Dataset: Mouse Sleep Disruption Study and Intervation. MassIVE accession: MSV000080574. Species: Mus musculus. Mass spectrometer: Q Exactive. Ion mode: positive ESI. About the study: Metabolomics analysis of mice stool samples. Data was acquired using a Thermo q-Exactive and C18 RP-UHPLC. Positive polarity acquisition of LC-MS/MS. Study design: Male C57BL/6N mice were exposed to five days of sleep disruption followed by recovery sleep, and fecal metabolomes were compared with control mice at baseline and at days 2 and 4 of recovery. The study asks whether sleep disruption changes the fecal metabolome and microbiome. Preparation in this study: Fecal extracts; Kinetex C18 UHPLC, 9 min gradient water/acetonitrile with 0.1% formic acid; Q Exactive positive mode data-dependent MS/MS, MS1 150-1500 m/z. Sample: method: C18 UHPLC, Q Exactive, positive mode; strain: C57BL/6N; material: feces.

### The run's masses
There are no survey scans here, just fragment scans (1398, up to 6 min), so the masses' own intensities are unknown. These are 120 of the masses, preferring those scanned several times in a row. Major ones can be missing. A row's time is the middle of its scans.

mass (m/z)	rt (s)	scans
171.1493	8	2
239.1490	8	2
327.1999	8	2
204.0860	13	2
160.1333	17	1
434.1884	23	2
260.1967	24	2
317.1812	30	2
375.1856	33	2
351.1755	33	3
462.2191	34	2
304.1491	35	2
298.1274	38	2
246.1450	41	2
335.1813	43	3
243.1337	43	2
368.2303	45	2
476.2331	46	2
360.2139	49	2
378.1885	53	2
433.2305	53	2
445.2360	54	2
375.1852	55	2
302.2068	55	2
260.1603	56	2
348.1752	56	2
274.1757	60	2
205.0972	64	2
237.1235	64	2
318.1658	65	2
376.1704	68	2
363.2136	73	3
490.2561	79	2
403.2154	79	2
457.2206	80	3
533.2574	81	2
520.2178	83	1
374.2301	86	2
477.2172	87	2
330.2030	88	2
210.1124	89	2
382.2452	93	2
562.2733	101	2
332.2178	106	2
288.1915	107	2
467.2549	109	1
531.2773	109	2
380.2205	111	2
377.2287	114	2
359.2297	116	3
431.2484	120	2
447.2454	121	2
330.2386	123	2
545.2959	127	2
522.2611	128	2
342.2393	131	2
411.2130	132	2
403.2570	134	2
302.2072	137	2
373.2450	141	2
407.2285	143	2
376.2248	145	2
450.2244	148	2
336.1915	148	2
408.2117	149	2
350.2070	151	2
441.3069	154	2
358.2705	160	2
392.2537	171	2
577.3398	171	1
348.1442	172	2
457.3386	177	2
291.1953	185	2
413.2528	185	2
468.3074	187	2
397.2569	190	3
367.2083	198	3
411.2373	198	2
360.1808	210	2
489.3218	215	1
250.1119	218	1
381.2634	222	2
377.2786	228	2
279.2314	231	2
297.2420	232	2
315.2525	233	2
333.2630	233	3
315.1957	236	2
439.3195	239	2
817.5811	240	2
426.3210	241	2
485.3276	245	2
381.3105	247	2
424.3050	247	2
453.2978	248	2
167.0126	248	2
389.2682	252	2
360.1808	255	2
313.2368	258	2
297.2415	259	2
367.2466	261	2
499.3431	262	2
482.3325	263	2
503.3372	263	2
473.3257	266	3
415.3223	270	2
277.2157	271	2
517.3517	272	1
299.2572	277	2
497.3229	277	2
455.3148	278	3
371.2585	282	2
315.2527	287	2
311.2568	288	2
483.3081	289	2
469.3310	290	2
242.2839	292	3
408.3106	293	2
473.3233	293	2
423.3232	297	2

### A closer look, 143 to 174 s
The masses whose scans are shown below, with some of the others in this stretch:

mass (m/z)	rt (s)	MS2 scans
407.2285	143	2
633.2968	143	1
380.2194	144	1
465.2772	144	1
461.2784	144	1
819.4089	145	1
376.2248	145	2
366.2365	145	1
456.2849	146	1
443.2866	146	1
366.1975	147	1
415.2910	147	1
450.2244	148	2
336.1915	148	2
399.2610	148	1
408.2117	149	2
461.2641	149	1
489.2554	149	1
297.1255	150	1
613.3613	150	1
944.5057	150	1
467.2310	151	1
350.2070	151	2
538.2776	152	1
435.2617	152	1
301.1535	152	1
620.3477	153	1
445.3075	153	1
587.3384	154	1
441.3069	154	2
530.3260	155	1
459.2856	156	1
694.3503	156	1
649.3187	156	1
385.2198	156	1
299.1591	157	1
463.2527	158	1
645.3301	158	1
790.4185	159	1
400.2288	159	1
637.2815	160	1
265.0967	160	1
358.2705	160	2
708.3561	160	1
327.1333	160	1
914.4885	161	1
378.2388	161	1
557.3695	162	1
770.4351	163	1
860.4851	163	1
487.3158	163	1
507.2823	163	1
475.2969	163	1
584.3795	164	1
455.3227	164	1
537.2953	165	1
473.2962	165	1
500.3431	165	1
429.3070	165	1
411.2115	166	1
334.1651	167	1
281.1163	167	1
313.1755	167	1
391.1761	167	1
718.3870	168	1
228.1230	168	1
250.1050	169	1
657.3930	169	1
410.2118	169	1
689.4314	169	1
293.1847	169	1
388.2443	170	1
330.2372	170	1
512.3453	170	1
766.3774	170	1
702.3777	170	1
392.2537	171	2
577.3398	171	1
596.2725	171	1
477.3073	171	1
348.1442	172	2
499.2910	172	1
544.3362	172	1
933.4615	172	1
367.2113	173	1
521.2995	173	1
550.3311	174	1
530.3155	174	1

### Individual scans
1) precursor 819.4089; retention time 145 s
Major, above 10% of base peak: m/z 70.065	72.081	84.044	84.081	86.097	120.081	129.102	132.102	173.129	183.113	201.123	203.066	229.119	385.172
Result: By mass alone: 86.097 C5H12N+, 84.081 C5H10N+, 84.044 C4H6NO+, 72.081 C4H10N+, 70.065 C4H8N+. Often a marker: 86.097 (leucine or isoleucine immonium), 84.081 (lysine or pipecolate immonium), 70.065 (proline immonium); isomers are possible. Formula: undetermined. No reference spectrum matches.

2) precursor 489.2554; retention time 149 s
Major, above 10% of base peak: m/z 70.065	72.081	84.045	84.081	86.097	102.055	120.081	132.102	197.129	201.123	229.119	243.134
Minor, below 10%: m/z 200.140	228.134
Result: Ion formula C21H37N4O9+; adduct and structure open. Estimated probability 1.00.
Peak assignments:
m/z 243.134 C11H19N2O4+
m/z 229.119 C10H17N2O4+
m/z 228.134 C10H18N3O3+
m/z 201.123 C9H17N2O3+
m/z 200.140 C9H18N3O2+
m/z 197.129 C10H17N2O2+
m/z 132.102 C6H14NO2+
m/z 102.055 C4H8NO2+
m/z 86.097 C5H12N+
m/z 84.081 C5H10N+
m/z 84.045 C4H6NO+
m/z 72.081 C4H10N+
m/z 70.065 C4H8N+

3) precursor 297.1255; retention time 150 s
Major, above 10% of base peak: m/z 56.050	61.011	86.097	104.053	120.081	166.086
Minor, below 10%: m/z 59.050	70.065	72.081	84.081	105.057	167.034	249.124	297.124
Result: Putatively H-Met-Phe-OH (C14H20N2O3S, [M+H]+): CSCCC(N)C(=O)NC(Cc1ccccc1)C(=O)O.
Peak assignments:
m/z 297.124 precursor
m/z 249.124 C13H17N2O3+ (CH4S lost)
m/z 166.086 C9H12NO2+
m/z 104.053 C4H10NS+
m/z 86.097 C5H12N+
m/z 84.081 C5H10N+
m/z 72.081 C4H10N+
m/z 70.065 C4H8N+
m/z 61.011 C2H5S+
m/z 59.050 C3H7O+
m/z 56.050 C3H6N+

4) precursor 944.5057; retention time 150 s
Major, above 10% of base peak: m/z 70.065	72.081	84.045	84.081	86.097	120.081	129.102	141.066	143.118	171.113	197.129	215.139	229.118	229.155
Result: By mass alone: 143.118 C7H15N2O+, 141.066 C6H9N2O2+, 86.097 C5H12N+, 84.081 C5H10N+, 84.045 C4H6NO+, 72.081 C4H10N+, 70.065 C4H8N+. Often a marker: 86.097 (leucine or isoleucine immonium), 84.081 (lysine or pipecolate immonium), 70.065 (proline immonium); isomers are possible. Formula: undetermined. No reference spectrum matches.

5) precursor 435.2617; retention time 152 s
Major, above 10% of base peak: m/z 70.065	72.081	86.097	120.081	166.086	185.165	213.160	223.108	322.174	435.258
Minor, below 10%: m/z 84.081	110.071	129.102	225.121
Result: C22H35N4O5+; most likely C22H34N4O5 as [M+H]+. No structure assigned. Estimated probability 0.99. Class: Polypeptides.
Peak assignments:
m/z 435.258 precursor
m/z 223.108 C11H15N2O3+
m/z 213.160 C11H21N2O2+
m/z 185.165 C10H21N2O+
m/z 166.086 C9H12NO2+
m/z 110.071 C5H8N3+
m/z 86.097 C5H12N+
m/z 84.081 C5H10N+
m/z 72.081 C4H10N+
m/z 70.065 C4H8N+

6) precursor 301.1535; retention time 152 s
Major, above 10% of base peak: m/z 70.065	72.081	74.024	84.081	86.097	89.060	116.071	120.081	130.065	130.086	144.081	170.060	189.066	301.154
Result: Ion formula C17H21N2O3+; adduct and structure open. Estimated probability 0.99.
Peak assignments:
m/z 301.154 precursor
m/z 189.066 C10H9N2O2+
m/z 170.060 C11H8NO+
m/z 144.081 C10H10N+
m/z 130.086 C6H12NO2+
m/z 130.065 C9H8N+
m/z 116.071 C5H10NO2+
m/z 86.097 C5H12N+
m/z 84.081 C5H10N+
m/z 74.024 C2H4NO2+
m/z 72.081 C4H10N+
m/z 70.065 C4H8N+

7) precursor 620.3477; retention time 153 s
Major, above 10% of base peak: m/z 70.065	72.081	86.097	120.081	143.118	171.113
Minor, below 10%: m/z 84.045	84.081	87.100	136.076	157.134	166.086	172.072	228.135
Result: By mass alone: 157.134 C8H17N2O+, 86.097 C5H12N+, 84.081 C5H10N+, 84.045 C4H6NO+, 72.081 C4H10N+, 70.065 C4H8N+. Often a marker: 86.097 (leucine or isoleucine immonium), 70.065 (proline immonium); isomers are possible. Formula: undetermined. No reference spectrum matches.

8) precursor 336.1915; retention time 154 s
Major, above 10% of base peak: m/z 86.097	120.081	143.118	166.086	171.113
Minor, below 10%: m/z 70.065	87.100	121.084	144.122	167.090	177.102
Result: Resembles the [M+H]+ spectrum of H-Leu-Phe-OH (CC(C)CC(N)C(=O)NC(Cc1ccccc1)C(=O)O, m/z 279.1703); the precursor differs by +C2H3NO. Likely C17H25N3O4, observed as [M+H]+. Treat the relationship as a lead only.
Peak assignments:
m/z 177.102 C10H13N2O+
m/z 166.086 C9H12NO2+
m/z 143.118 C7H15N2O+
m/z 86.097 C5H12N+
m/z 70.065 C4H8N+

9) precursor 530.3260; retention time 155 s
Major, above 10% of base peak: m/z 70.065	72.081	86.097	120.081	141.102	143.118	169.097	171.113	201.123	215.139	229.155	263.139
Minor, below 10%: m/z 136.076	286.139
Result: By mass alone: 86.097 C5H12N+, 72.081 C4H10N+, 70.065 C4H8N+. Often a marker: 86.097 (leucine or isoleucine immonium), 70.065 (proline immonium); isomers are possible. Formula: undetermined. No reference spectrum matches.

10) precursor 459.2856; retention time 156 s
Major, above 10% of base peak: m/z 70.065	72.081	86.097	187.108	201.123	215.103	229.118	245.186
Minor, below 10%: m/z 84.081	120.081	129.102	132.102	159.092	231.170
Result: By mass alone: 159.092 C10H11N2+, 86.097 C5H12N+, 84.081 C5H10N+, 72.081 C4H10N+, 70.065 C4H8N+. Often a marker: 86.097 (leucine or isoleucine immonium), 70.065 (proline immonium); isomers are possible. Tentative formulas, best first: C26H39N2O5+, score 0.41. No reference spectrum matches.

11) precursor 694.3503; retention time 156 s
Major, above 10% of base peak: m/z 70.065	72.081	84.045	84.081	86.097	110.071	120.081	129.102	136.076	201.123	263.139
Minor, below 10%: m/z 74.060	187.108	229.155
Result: By mass alone: 86.097 C5H12N+, 84.081 C5H10N+, 84.045 C4H6NO+, 74.060 C3H8NO+, 72.081 C4H10N+, 70.065 C4H8N+. Often a marker: 86.097 (leucine or isoleucine immonium), 84.081 (lysine or pipecolate immonium), 70.065 (proline immonium); isomers are possible. Formula: undetermined. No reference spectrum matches.

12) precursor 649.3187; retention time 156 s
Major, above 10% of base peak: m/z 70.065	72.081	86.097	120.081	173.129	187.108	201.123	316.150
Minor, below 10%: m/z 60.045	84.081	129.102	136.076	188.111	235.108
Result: C30H45N6O10+; most likely C30H44N6O10 as [M+H]+. No structure assigned. Estimated probability 0.96.
Peak assignments:
m/z 316.150 C13H22N3O6+
m/z 235.108 C12H15N2O3+
m/z 201.123 C9H17N2O3+
m/z 187.108 C8H15N2O3+
m/z 173.129 C8H17N2O2+
m/z 136.076 C8H10NO+
m/z 86.097 C5H12N+
m/z 84.081 C5H10N+
m/z 72.081 C4H10N+
m/z 70.065 C4H8N+
m/z 60.045 C2H6NO+
Candidates for C30H44N6O10 [M+H]+, with the chance of each:
CC(C)CC(NC(=O)C(N)CO)C(=O)NC(CC(=O)O)C(=O)NC(Cc1ccccc1)C(=O)N1CCCC1C(=O)NC(C)C(=O)O (in silico) (0.17)
not listed (0.83)

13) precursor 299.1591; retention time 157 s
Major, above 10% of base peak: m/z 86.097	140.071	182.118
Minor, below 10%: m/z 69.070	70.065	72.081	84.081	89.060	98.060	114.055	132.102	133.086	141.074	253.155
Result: C14H23N2O5+; most likely C14H22N2O5 as [M+H]+. No structure assigned. Estimated probability 0.98.
Peak assignments:
m/z 253.155 C13H21N2O3+ (CH2O2 lost)
m/z 182.118 C10H16NO2+
m/z 140.071 C7H10NO2+
m/z 114.055 C5H8NO2+
m/z 98.060 C5H8NO+
m/z 89.060 C4H9O2+
m/z 86.097 C5H12N+
m/z 84.081 C5H10N+
m/z 72.081 C4H10N+
m/z 70.065 C4H8N+

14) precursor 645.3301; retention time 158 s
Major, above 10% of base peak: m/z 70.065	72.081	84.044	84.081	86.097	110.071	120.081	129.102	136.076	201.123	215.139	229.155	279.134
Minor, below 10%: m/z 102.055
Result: By mass alone: 136.076 C8H10NO+, 102.055 C4H8NO2+, 86.097 C5H12N+, 84.081 C5H10N+, 84.044 C4H6NO+, 72.081 C4H10N+, 70.065 C4H8N+. Often a marker: 86.097 (leucine or isoleucine immonium), 84.081 (lysine or pipecolate immonium), 70.065 (proline immonium); isomers are possible. Formula: undetermined. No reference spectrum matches.

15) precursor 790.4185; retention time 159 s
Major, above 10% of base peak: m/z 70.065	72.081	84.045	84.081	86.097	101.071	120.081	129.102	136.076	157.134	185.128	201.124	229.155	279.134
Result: By mass alone: 157.134 C8H17N2O+, 101.071 C4H9N2O+, 86.097 C5H12N+, 84.081 C5H10N+, 84.045 C4H6NO+, 72.081 C4H10N+, 70.065 C4H8N+. Often a marker: 86.097 (leucine or isoleucine immonium), 84.081 (lysine or pipecolate immonium), 84.045 (glutamate or glutamine fragment); isomers are possible. Formula: undetermined. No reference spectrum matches.

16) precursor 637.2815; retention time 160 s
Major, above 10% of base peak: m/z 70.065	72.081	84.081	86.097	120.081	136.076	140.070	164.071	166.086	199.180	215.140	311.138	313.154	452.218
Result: C33H41N4O9+; most likely C33H40N4O9 as [M+H]+. No structure assigned. Estimated probability 0.90.
Peak assignments:
m/z 452.218 C25H30N3O5+
m/z 313.154 C18H21N2O3+
m/z 311.138 C18H19N2O3+
m/z 215.140 C10H19N2O3+
m/z 199.180 C11H23N2O+
m/z 166.086 C9H12NO2+
m/z 164.071 C9H10NO2+
m/z 140.070 C7H10NO2+
m/z 136.076 C8H10NO+
m/z 86.097 C5H12N+
m/z 84.081 C5H10N+
m/z 72.081 C4H10N+
m/z 70.065 C4H8N+

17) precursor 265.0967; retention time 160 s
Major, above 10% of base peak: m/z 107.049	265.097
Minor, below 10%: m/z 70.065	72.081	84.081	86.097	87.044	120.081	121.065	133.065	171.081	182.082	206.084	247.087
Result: Best ion formula, uncertain: C16H13N2O2+. Estimated probability 0.84.
Peak assignments:
m/z 265.097 precursor
m/z 247.087 C16H11N2O+ (H2O lost)
m/z 206.084 C14H10N2+•
m/z 171.081 C12H11O+ (C4H2N2O lost)
m/z 133.065 C9H9O+
m/z 121.065 C8H9O+
m/z 107.049 C7H7O+
m/z 87.044 C4H7O2+
Candidates for C16H12N2O2 [M+H]+, with the chance of each:
Perlolyrine, OCc1ccc(-c2nccc3c2[nH]c2ccccc23)o1 (0.10)
OCc1ccc(-c2nccc3[nH]c4ccccc4c23)o1 (0.04)
not listed (0.86)

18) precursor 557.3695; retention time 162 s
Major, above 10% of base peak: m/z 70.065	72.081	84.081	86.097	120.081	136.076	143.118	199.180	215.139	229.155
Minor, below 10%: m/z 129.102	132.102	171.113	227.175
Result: Best ion formula, uncertain: C31H54KN2O4+. Another ion of the same compound would help confirm this. Estimated probability 0.56.
Peak assignments:
m/z 229.155 C11H21N2O3+
m/z 227.175 C12H23N2O2+
m/z 215.139 C10H19N2O3+
m/z 199.180 C11H23N2O+
m/z 171.113 C8H15N2O2+
m/z 143.118 C7H15N2O+
m/z 136.076 C8H10NO+
m/z 132.102 C6H14NO2+
m/z 86.097 C5H12N+
m/z 84.081 C5H10N+
m/z 72.081 C4H10N+
m/z 70.065 C4H8N+

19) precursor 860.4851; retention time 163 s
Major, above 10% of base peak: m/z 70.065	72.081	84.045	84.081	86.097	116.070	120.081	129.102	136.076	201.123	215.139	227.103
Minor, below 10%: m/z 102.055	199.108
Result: By mass alone: 136.076 C8H10NO+, 116.070 C5H10NO2+, 102.055 C4H8NO2+, 86.097 C5H12N+, 84.081 C5H10N+, 84.045 C4H6NO+, 72.081 C4H10N+, 70.065 C4H8N+. Often a marker: 136.076 (tyrosine immonium), 86.097 (leucine or isoleucine immonium), 84.081 (lysine or pipecolate immonium); isomers are possible. Formula: undetermined. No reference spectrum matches.

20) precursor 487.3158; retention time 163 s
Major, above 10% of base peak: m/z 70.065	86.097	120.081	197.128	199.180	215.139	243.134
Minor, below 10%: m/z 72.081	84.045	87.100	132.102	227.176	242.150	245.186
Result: Ion formula C23H43N4O7+; adduct and structure open. Estimated probability 0.98.
Peak assignments:
m/z 245.186 C12H25N2O3+
m/z 243.134 C11H19N2O4+
m/z 242.150 C11H20N3O3+
m/z 227.176 C12H23N2O2+
m/z 215.139 C10H19N2O3+
m/z 199.180 C11H23N2O+
m/z 197.128 C10H17N2O2+
m/z 132.102 C6H14NO2+
m/z 86.097 C5H12N+
m/z 84.045 C4H6NO+
m/z 72.081 C4H10N+
m/z 70.065 C4H8N+

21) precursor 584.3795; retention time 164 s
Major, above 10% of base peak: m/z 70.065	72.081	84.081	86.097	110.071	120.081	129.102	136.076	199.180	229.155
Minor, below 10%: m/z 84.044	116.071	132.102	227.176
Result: By mass alone: 132.102 C6H14NO2+, 116.071 C5H10NO2+, 86.097 C5H12N+, 84.081 C5H10N+, 84.044 C4H6NO+, 72.081 C4H10N+, 70.065 C4H8N+. Often a marker: 86.097 (leucine or isoleucine immonium), 70.065 (proline immonium); isomers are possible. Formula: undetermined. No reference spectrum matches.

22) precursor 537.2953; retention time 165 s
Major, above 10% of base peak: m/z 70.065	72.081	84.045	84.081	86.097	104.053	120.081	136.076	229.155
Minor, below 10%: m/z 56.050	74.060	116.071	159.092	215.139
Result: By mass alone: 159.092 C10H11N2+, 136.076 C8H10NO+, 116.071 C5H10NO2+, 86.097 C5H12N+, 84.081 C5H10N+, 84.045 C4H6NO+, 74.060 C3H8NO+, 72.081 C4H10N+, 70.065 C4H8N+, 56.050 C3H6N+. Often a marker: 136.076 (tyrosine immonium), 86.097 (leucine or isoleucine immonium), 70.065 (proline immonium); isomers are possible. Tentative formulas, best first: C31H41N2O6+, score 0.23. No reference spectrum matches.

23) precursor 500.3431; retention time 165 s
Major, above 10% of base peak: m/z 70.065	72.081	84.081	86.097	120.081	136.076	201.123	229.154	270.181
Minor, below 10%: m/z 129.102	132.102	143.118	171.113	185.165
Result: C24H46N5O6+; most likely C24H45N5O6 as [M+H]+. No structure assigned. Estimated probability 0.96.
Peak assignments:
m/z 270.181 C13H24N3O3+
m/z 229.154 C11H21N2O3+
m/z 201.123 C9H17N2O3+
m/z 185.165 C10H21N2O+
m/z 171.113 C8H15N2O2+
m/z 143.118 C7H15N2O+
m/z 136.076 C8H10NO+
m/z 132.102 C6H14NO2+
m/z 86.097 C5H12N+
m/z 84.081 C5H10N+
m/z 72.081 C4H10N+
m/z 70.065 C4H8N+

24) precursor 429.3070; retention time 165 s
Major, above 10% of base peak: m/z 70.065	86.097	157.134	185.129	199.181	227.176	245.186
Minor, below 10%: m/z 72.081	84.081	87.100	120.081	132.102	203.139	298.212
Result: C21H41N4O5+; most likely C21H40N4O5 as [M+H]+. No structure assigned. Estimated probability 0.99.
Peak assignments:
m/z 298.212 C15H28N3O3+
m/z 245.186 C12H25N2O3+
m/z 227.176 C12H23N2O2+
m/z 203.139 C9H19N2O3+
m/z 199.181 C11H23N2O+
m/z 185.129 C9H17N2O2+
m/z 157.134 C8H17N2O+
m/z 132.102 C6H14NO2+
m/z 86.097 C5H12N+
m/z 84.081 C5H10N+
m/z 72.081 C4H10N+
m/z 70.065 C4H8N+

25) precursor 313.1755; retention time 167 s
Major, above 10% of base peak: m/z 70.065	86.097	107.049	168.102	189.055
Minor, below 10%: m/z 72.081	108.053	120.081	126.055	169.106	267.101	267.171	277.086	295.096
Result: C15H25N2O5+; most likely C15H24N2O5 as [M+H]+. No structure assigned. Estimated probability 0.86.
Peak assignments:
m/z 267.171 C14H23N2O3+ (CH2O2 lost)
m/z 168.102 C9H14NO2+
m/z 126.055 C6H8NO2+
m/z 107.049 C7H7O+
m/z 86.097 C5H12N+
m/z 72.081 C4H10N+
m/z 70.065 C4H8N+

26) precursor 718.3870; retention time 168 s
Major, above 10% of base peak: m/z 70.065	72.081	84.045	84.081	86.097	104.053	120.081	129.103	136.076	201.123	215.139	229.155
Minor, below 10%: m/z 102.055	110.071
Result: By mass alone: 110.071 C5H8N3+, 102.055 C4H8NO2+, 86.097 C5H12N+, 84.081 C5H10N+, 84.045 C4H6NO+, 72.081 C4H10N+, 70.065 C4H8N+. Often a marker: 86.097 (leucine or isoleucine immonium), 70.065 (proline immonium); isomers are possible. Formula: undetermined. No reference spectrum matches.

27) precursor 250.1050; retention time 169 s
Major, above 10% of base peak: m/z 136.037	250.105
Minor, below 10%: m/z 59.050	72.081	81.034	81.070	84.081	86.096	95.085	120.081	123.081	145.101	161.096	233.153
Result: C11H17NNaO4+; most likely C11H17NO4 as [M+Na]+. No structure assigned. Estimated probability 0.92.
Peak assignments:
m/z 250.105 precursor
m/z 161.096 C11H13O+
m/z 136.037 C5H7NNaO2+
m/z 123.081 C8H11O+
m/z 95.085 C7H11+
m/z 86.096 C5H12N+
m/z 84.081 C5H10N+
m/z 81.070 C6H9+
m/z 81.034 C5H5O+
m/z 72.081 C4H10N+
m/z 59.050 C3H7O+

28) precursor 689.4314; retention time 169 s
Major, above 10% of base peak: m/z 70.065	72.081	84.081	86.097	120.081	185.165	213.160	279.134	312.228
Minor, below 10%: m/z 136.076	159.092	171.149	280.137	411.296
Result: By mass alone: 159.092 C10H11N2+, 86.097 C5H12N+, 84.081 C5H10N+, 72.081 C4H10N+, 70.065 C4H8N+. Often a marker: 86.097 (leucine or isoleucine immonium), 70.065 (proline immonium); isomers are possible. Formula: undetermined. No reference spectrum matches.

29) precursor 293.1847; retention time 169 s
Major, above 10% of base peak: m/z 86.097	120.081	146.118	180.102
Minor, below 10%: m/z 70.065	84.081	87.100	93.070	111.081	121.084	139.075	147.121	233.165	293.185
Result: C16H25N2O3+; most likely C16H24N2O3 as [M+H]+. No structure assigned. Estimated probability 0.98.
Peak assignments:
m/z 293.185 precursor
m/z 233.165 C14H21N2O+ (C2H4O2 lost)
m/z 180.102 C10H14NO2+
m/z 146.118 C7H16NO2+
m/z 139.075 C8H11O2+
m/z 86.097 C5H12N+
Candidates for C16H24N2O3 [M+H]+, with the chance of each:
COC(=O)C(CC(C)C)NC(=O)C(N)Cc1ccccc1 (0.46)
COC(=O)C(Cc1ccccc1)NC(=O)C(N)CC(C)C (0.07)
CCC(C)C(NC(=O)C(N)Cc1ccccc1)C(=O)OC (in silico) (0.03)
not listed (0.44)

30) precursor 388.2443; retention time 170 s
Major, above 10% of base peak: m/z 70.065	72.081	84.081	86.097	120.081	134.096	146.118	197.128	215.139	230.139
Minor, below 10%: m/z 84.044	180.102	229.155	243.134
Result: C18H34N3O6+; most likely C18H33N3O6 as [M+H]+. No structure assigned. Estimated probability 0.95.
Peak assignments:
m/z 243.134 C11H19N2O4+
m/z 230.139 C11H20NO4+
m/z 229.155 C11H21N2O3+
m/z 215.139 C10H19N2O3+
m/z 197.128 C10H17N2O2+
m/z 180.102 C10H14NO2+
m/z 146.118 C7H16NO2+
m/z 134.096 C9H12N+
m/z 86.097 C5H12N+
m/z 84.081 C5H10N+
m/z 84.044 C4H6NO+
m/z 72.081 C4H10N+
m/z 70.065 C4H8N+

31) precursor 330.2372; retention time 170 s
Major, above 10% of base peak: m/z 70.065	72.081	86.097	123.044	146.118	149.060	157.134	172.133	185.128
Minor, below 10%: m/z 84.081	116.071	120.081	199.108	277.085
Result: C16H32N3O4+; most likely C16H31N3O4 as [M+H]+. No structure assigned. Estimated probability 0.97. Class: Polypeptides.
Peak assignments:
m/z 199.108 C9H15N2O3+
m/z 185.128 C9H17N2O2+
m/z 172.133 C9H18NO2+
m/z 157.134 C8H17N2O+
m/z 149.060 C9H9O2+
m/z 146.118 C7H16NO2+
m/z 123.044 C7H7O2+
m/z 116.071 C5H10NO2+
m/z 86.097 C5H12N+
m/z 84.081 C5H10N+
m/z 72.081 C4H10N+
m/z 70.065 C4H8N+

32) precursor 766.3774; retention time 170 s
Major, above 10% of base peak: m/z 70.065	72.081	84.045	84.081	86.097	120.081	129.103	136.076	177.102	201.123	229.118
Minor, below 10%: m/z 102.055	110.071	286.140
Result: By mass alone: 136.076 C8H10NO+, 102.055 C4H8NO2+, 86.097 C5H12N+, 84.081 C5H10N+, 84.045 C4H6NO+, 72.081 C4H10N+, 70.065 C4H8N+. Often a marker: 136.076 (tyrosine immonium), 86.097 (leucine or isoleucine immonium), 70.065 (proline immonium); isomers are possible. Formula: undetermined. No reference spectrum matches.

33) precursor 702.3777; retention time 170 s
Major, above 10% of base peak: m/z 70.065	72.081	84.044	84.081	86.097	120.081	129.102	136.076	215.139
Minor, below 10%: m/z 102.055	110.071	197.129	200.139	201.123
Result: By mass alone: 110.071 C5H8N3+, 102.055 C4H8NO2+, 86.097 C5H12N+, 84.081 C5H10N+, 84.044 C4H6NO+, 72.081 C4H10N+, 70.065 C4H8N+. Often a marker: 86.097 (leucine or isoleucine immonium), 70.065 (proline immonium); isomers are possible. Formula: undetermined. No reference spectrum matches.

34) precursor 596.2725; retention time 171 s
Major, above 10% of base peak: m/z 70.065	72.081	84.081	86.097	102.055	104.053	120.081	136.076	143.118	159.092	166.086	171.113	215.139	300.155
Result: Ion formula C27H42N5O8S+; adduct and structure open. Estimated probability 0.98.
Peak assignments:
m/z 300.155 C13H22N3O5+
m/z 215.139 C10H19N2O3+
m/z 171.113 C8H15N2O2+
m/z 166.086 C9H12NO2+
m/z 159.092 C10H11N2+
m/z 143.118 C7H15N2O+
m/z 136.076 C8H10NO+
m/z 104.053 C4H10NS+
m/z 102.055 C4H8NO2+
m/z 86.097 C5H12N+
m/z 84.081 C5H10N+
m/z 72.081 C4H10N+
m/z 70.065 C4H8N+

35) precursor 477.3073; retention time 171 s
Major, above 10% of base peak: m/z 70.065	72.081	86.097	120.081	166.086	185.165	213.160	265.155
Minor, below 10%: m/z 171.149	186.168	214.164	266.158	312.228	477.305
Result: C25H41N4O5+; most likely C25H40N4O5 as [M+H]+. No structure assigned. Estimated probability 0.99.
Peak assignments:
m/z 477.305 precursor
m/z 312.228 C16H30N3O3+
m/z 265.155 C14H21N2O3+
m/z 213.160 C11H21N2O2+
m/z 185.165 C10H21N2O+
m/z 171.149 C9H19N2O+
m/z 166.086 C9H12NO2+
m/z 86.097 C5H12N+
m/z 72.081 C4H10N+
m/z 70.065 C4H8N+
Candidates for C25H40N4O5 [M+H]+, with the chance of each:
CCC(C)C(N)C(=O)NC(C(=O)NC(C(=O)NC(Cc1ccccc1)C(=O)O)C(C)C)C(C)C (in silico) (0.19)
CC(C)CC(N)C(=O)NC(C(=O)NC(C(=O)NC(Cc1ccccc1)C(=O)O)C(C)C)C(C)C (in silico) (0.03)
not listed (0.78)

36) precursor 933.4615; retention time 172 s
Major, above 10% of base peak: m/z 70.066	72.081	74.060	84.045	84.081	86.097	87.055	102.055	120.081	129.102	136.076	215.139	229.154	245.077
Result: By mass alone: 136.076 C8H10NO+, 102.055 C4H8NO2+, 87.055 C3H7N2O+, 86.097 C5H12N+, 84.081 C5H10N+, 84.045 C4H6NO+, 74.060 C3H8NO+, 72.081 C4H10N+, 70.066 C4H8N+. Often a marker: 86.097 (leucine or isoleucine immonium), 84.081 (lysine or pipecolate immonium), 84.045 (glutamate or glutamine fragment); isomers are possible. Formula: undetermined. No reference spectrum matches.

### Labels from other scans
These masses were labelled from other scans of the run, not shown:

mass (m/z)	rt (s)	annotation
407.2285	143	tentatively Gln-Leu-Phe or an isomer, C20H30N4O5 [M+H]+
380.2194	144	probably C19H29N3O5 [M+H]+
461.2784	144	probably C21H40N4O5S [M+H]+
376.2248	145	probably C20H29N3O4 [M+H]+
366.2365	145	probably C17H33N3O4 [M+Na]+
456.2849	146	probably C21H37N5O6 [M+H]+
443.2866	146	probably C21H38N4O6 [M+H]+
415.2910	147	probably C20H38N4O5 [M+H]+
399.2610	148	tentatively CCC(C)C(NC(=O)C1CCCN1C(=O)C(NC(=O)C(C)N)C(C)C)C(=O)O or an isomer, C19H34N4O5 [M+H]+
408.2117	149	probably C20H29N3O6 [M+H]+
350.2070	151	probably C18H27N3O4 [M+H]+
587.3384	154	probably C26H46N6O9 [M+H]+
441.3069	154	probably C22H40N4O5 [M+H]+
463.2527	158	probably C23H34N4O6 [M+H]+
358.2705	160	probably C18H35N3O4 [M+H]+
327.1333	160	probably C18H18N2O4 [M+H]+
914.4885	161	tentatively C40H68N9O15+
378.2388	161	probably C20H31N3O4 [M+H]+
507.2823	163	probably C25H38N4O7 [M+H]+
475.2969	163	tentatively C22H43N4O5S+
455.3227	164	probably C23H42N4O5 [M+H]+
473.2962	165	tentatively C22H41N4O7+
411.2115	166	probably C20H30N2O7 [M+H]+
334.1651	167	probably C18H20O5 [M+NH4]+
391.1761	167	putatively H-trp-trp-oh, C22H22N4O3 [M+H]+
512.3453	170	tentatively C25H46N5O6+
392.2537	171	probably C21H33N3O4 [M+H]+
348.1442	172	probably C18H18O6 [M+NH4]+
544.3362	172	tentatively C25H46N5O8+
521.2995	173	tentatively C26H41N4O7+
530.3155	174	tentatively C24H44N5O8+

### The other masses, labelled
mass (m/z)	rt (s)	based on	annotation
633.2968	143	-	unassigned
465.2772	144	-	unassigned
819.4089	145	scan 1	unassigned
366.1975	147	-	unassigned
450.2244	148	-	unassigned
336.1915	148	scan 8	probably C17H25N3O4 [M+H]+
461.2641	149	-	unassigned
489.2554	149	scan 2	C21H37N4O9+
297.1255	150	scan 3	putatively H-Met-Phe-OH, C14H20N2O3S [M+H]+
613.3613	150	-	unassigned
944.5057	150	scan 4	unassigned
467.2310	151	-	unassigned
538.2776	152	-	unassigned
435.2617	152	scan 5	probably C22H34N4O5 [M+H]+
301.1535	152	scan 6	C17H21N2O3+
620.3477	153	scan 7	unassigned
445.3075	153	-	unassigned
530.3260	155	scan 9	unassigned
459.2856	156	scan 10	unassigned
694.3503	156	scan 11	unassigned
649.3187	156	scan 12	probably C30H44N6O10 [M+H]+
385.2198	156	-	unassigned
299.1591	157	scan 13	probably C14H22N2O5 [M+H]+
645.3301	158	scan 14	unassigned
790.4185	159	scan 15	unassigned
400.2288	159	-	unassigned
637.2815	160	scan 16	probably C33H40N4O9 [M+H]+
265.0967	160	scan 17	tentatively C16H13N2O2+
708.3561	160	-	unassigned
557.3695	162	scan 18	tentatively C31H54KN2O4+
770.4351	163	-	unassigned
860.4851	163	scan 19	unassigned
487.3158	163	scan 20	C23H43N4O7+
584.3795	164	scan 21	unassigned
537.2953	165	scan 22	unassigned
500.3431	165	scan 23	probably C24H45N5O6 [M+H]+
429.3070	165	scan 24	probably C21H40N4O5 [M+H]+
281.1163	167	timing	probably [M+H-2H2O]+ of the molecule that gives 334.1651 (C18H20O5)
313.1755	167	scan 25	probably C15H24N2O5 [M+H]+
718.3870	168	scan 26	unassigned
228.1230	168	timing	probably [M+H]+ of the molecule that gives 250.1050 (C11H17NO4)
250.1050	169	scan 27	probably C11H17NO4 [M+Na]+
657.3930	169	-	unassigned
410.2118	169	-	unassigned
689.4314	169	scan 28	unassigned
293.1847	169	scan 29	probably C16H24N2O3 [M+H]+
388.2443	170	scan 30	probably C18H33N3O6 [M+H]+
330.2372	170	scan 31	probably C16H31N3O4 [M+H]+
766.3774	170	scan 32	unassigned
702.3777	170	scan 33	unassigned
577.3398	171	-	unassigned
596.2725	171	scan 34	C27H42N5O8S+
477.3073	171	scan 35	probably C25H40N4O5 [M+H]+
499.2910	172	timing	probably [M+Na]+ of the molecule that gives 477.3073 (C25H40N4O5)
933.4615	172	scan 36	unassigned
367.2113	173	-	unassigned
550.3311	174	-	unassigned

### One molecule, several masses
- At 167 s, 2 masses probably come from one molecule, C18H20O5: 334.1651 [M+NH4]+ and 281.1163 [M+H-2H2O]+.
- At 169 s, 2 masses probably come from one molecule, C11H17NO4: 250.1050 [M+Na]+ and 228.1230 [M+H]+.
- At 171 s, 2 masses probably come from one molecule, C25H40N4O5: 477.3073 [M+H]+ and 499.2910 [M+Na]+.